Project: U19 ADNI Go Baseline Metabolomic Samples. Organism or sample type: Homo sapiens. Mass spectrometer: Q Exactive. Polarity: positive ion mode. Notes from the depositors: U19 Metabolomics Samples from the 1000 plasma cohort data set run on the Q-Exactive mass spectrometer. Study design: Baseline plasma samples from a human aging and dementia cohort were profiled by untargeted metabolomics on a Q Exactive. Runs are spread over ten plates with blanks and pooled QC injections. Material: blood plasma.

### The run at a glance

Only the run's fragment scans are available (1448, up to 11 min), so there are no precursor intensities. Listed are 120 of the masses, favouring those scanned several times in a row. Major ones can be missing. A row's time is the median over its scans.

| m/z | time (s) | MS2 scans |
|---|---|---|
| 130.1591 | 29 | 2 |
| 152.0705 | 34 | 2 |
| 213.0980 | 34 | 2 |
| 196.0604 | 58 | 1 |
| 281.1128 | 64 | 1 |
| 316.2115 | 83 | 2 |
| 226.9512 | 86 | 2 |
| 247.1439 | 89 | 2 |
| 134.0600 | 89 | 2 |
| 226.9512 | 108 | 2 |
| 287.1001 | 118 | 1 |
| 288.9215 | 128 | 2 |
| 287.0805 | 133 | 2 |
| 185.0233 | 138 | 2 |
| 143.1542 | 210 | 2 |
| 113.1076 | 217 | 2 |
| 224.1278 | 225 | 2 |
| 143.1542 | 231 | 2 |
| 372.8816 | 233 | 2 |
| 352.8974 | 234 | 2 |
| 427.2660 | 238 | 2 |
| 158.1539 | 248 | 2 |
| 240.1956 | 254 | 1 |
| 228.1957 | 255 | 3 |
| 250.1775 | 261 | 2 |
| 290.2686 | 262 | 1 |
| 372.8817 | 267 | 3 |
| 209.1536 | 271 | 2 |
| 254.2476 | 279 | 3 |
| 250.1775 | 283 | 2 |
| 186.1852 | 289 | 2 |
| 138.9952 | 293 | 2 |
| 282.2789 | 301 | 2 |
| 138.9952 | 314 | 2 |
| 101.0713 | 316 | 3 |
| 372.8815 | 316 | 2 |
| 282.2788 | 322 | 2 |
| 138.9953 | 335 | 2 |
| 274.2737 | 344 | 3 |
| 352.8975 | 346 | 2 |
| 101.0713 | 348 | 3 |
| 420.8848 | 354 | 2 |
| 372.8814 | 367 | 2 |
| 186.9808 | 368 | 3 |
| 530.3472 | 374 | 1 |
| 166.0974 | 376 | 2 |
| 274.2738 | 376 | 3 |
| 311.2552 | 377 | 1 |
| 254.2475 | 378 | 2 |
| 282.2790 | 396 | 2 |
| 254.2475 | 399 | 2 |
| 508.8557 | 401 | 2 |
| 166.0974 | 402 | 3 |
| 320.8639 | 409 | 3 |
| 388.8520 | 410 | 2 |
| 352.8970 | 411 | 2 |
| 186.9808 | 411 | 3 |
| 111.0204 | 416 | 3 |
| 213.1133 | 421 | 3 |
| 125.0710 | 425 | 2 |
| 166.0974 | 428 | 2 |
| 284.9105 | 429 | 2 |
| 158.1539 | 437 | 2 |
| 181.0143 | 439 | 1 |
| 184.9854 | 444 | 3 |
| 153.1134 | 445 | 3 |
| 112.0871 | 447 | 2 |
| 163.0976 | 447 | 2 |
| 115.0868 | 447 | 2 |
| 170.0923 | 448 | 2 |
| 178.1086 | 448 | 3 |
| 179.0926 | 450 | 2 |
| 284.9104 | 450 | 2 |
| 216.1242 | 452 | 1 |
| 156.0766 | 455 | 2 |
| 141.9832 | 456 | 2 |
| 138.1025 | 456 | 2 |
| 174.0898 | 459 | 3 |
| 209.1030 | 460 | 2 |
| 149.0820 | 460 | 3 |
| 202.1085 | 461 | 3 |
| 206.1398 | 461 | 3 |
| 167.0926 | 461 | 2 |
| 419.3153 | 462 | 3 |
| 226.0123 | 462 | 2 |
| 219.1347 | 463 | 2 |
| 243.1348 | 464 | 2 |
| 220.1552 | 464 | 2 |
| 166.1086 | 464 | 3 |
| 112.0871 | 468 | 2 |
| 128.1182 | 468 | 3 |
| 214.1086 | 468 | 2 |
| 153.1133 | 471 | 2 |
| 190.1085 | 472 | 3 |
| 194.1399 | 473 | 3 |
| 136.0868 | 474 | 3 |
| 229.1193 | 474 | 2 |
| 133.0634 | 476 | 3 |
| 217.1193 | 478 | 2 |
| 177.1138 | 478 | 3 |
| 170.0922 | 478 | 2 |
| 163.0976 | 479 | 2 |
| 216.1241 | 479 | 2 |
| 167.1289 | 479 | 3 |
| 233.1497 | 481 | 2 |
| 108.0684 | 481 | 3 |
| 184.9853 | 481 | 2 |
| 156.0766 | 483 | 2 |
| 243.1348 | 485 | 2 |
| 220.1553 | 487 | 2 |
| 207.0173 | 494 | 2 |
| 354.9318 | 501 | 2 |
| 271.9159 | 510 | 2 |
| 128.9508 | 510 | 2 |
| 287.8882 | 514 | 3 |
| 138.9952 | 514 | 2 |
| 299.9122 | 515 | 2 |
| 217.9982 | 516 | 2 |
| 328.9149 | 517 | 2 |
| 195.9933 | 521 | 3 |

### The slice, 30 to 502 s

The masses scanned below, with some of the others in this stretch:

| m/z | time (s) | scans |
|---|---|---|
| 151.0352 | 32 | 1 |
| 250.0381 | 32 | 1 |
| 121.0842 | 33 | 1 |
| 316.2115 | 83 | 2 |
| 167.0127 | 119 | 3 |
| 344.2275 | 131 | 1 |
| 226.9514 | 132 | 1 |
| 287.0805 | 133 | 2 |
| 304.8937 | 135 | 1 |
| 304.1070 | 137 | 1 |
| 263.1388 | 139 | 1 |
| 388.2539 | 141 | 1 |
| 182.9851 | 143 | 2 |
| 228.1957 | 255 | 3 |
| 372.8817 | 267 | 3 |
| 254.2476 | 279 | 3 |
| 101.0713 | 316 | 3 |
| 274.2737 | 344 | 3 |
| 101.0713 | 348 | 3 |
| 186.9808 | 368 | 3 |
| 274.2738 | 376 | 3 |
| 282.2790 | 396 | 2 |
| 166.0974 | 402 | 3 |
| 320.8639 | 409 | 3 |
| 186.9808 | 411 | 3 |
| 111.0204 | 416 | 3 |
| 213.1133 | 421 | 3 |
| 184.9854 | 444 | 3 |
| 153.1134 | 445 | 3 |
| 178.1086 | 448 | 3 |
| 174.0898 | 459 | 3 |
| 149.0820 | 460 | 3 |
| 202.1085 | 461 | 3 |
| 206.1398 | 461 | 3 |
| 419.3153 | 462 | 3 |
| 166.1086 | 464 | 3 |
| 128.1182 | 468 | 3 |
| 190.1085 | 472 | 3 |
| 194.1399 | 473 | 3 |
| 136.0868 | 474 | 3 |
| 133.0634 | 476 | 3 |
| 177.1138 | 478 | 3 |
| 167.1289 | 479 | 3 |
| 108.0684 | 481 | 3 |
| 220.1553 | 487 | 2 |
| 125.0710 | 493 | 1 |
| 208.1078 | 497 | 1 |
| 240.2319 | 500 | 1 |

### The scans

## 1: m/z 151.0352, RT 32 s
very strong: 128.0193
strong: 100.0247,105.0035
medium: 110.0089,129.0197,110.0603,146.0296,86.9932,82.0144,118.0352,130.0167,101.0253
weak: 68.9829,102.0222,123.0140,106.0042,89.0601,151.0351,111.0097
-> Reads as magnesium adduct ion (MgC5H7N2O2+).

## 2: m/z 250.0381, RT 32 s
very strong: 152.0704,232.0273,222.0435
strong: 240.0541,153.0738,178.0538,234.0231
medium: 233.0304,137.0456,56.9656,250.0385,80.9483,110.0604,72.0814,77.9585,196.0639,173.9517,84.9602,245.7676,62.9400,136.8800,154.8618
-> Fragments: 232.0273 C8H10NO5S+, 222.0435 C7H12NO5S+, 178.0538 C6H12NO3S+, 152.0704 C8H10NO2+, 110.0604 C6H8NO+, 72.0814 C4H10N+. Tentative composition C8H12NO6S+.
Ranked candidates for C8H11NO6S [M+H]+:
NCC(O)c1ccc(O)c(OS(=O)(=O)O)c1 0.05
Norepinephrine sulfate, NCC(O)c1ccc(OS(=O)(=O)O)c(O)c1 0.05
something else 0.90

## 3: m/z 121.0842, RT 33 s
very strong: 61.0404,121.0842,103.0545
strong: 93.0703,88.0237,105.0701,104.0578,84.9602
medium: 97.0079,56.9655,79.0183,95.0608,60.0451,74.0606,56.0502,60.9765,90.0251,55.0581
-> Tentative composition C8H10N+. What was isolated is the M+1 isotope of that ion.

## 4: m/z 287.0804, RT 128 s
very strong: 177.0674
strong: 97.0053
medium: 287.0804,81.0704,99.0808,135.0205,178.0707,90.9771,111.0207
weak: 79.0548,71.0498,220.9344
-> Peaks explained: 177.0674 C7H14O3P+, 99.0808 C6H11O+, 97.0053 CH6O3P+, 81.0704 C6H9+. [M+H]+ of C9H20O6P2, probably CCC1(COP(C)(=O)OC)COP(C)(=O)OC1. Likely class: Organooxygen compounds.
Ranked candidates for C9H20O6P2 [M+H]+:
CCC1(COP(C)(=O)OC)COP(C)(=O)OC1 0.77
something else 0.23

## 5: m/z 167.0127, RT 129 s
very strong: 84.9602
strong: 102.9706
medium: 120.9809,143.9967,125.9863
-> Reads as inorganic or metal-containing ion.

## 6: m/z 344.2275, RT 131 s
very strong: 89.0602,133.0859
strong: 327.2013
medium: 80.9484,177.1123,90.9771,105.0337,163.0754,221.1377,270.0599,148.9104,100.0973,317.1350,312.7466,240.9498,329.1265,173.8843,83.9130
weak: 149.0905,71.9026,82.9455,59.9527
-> [M+NH4]+ of C14H30O8; best candidate, uncertain: heptaethylene glycol, OCCOCCOCCOCCOCCOCCOCCO. A better scan would help confirm this.
Ranked candidates for C14H30O8 [M+NH4]+:
heptaethylene glycol, OCCOCCOCCOCCOCCOCCOCCO 0.62
something else 0.38

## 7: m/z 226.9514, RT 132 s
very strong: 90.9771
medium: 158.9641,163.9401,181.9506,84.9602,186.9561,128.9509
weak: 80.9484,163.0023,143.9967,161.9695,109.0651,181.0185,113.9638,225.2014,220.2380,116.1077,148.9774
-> Reads as salt cluster ion.

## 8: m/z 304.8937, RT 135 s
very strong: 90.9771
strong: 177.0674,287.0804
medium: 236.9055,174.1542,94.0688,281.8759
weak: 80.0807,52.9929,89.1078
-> Reads as inorganic or metal-containing ion. A better scan would help confirm this.

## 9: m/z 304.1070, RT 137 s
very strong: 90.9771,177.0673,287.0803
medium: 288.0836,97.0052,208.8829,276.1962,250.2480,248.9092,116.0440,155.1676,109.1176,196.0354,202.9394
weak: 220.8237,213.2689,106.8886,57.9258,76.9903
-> Appears at about the same time as scan 4, and together they fit one molecule, C9H20O6P2, as [M+H]+ there and [M+NH4]+ here. The ion is then C9H24NO6P2+.

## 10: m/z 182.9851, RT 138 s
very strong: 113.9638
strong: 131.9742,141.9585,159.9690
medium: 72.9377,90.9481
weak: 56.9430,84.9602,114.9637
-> Reads as inorganic or metal-containing ion.

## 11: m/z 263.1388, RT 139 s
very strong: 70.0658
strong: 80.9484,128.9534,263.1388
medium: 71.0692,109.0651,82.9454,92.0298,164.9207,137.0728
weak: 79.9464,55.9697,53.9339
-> Fragment formulas: 109.0651 C7H9O+, 70.0658 C4H8N+. [M+H]+ of C14H18N2O3; probably Prolylyphenylalanine, O=C(O)C(Cc1ccccc1)NC(=O)C1CCCN1 or a near isomer. Likely class: Carboxylic acids and derivatives.

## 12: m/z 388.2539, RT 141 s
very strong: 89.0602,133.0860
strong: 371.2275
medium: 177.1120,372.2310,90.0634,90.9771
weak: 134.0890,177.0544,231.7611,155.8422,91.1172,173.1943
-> Assigned ions: 371.2275 C16H35O9+, 133.0860 C6H13O3+, 89.0602 C4H9O2+. [M+NH4]+ of C16H34O9, probably Octaethylene glycol, OCCOCCOCCOCCOCCOCCOCCOCCO. Likely class: Organooxygen compounds.
Ranked candidates for C16H34O9 [M+NH4]+:
Octaethylene glycol, OCCOCCOCCOCCOCCOCCOCCOCCO 0.88
something else 0.12

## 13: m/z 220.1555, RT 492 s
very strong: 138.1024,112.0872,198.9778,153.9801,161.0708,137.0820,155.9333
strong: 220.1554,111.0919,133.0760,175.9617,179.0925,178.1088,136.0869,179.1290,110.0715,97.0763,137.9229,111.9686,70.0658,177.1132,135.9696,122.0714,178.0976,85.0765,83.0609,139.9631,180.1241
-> The ion is C11H18N5+. This ion alone may not settle the call.

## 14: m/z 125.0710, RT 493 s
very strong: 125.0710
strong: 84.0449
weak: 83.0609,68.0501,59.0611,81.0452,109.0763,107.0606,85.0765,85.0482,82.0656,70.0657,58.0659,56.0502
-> Peaks explained: 84.0449 C4H6NO+, 83.0609 C4H7N2+, 68.0501 C4H6N+. The ion is C6H9N2O+.

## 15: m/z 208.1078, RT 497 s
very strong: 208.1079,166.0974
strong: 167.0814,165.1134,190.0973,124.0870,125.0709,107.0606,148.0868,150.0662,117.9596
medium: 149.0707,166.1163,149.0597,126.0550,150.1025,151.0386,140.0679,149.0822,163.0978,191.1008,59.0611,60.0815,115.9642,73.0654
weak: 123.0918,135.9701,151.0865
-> Fragments: 167.0814 C8H11N2O2+, 166.0974 C8H12N3O+. The ion is C10H14N3O2+.

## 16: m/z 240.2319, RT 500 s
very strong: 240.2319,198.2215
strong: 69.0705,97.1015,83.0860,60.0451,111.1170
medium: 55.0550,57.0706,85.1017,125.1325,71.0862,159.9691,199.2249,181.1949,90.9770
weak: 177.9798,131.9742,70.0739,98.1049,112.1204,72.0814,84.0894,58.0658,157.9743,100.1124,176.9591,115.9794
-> Assigned ions: 198.2215 C13H28N+, 97.1015 C7H13+, 69.0705 C5H9+. The ion is C15H30NO+.

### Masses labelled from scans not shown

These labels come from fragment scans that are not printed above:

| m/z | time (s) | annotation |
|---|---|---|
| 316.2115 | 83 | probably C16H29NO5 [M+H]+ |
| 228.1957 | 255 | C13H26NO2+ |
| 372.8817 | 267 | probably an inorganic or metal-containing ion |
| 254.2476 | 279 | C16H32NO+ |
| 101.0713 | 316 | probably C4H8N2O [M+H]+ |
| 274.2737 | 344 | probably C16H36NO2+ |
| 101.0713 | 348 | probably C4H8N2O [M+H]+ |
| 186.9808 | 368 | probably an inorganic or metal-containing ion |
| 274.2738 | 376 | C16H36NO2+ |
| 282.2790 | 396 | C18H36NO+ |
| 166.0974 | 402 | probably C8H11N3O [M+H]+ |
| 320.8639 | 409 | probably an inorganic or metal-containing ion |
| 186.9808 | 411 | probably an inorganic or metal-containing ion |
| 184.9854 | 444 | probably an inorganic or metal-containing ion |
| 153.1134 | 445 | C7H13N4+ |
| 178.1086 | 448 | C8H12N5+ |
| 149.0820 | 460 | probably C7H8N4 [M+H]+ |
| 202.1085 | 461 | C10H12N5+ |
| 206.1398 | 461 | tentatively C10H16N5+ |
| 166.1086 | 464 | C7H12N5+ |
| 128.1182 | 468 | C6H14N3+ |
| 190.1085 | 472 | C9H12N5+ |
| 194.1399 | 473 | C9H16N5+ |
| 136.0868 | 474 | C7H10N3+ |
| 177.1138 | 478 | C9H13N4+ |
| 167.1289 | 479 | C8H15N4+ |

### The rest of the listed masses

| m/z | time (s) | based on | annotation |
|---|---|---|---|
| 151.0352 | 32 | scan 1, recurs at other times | probably a magnesium adduct ion (perhaps background, or a peak's tail) |
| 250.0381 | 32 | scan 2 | tentatively C8H12NO6S+ |
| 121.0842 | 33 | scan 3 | perhaps an isotope peak of C8H10N+ |
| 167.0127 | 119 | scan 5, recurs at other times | probably an inorganic or metal-containing ion (perhaps background, or a peak's tail) |
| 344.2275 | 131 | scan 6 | tentatively heptaethylene glycol, C14H30O8 [M+NH4]+, usually a lab contaminant |
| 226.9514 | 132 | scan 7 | probably a salt cluster ion |
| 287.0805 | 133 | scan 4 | likely CCC1(COP(C)(=O)OC)COP(C)(=O)OC1, C9H20O6P2 [M+H]+, usually a lab contaminant |
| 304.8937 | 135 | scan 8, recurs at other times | probably an inorganic or metal-containing ion (perhaps background, or a peak's tail) |
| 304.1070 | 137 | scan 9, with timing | probably [M+NH4]+ of the molecule that gives 287.0805 (likely CCC1(COP(C)(=O)OC)COP(C)(=O)OC1), usually a lab contaminant |
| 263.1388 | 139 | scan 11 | likely Prolylyphenylalanine or an isomer, C14H18N2O3 [M+H]+ |
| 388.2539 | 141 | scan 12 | likely Octaethylene glycol, C16H34O9 [M+NH4]+, usually a lab contaminant |
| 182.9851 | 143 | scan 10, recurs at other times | probably an inorganic or metal-containing ion (perhaps background, or a peak's tail) |
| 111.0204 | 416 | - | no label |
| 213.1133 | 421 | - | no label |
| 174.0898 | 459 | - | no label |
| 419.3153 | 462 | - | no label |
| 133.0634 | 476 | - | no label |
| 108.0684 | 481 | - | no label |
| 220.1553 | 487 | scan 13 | probably C11H18N5+ |
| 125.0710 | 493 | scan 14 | C6H9N2O+ |
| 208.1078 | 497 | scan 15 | C10H14N3O2+ |
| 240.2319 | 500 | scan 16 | C15H30NO+ |

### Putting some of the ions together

- At 133 s, 2 masses probably come from one molecule, likely CCC1(COP(C)(=O)OC)COP(C)(=O)OC1 (C9H20O6P2), usually a lab contaminant: 287.0805 [M+H]+ and 304.1070 [M+NH4]+.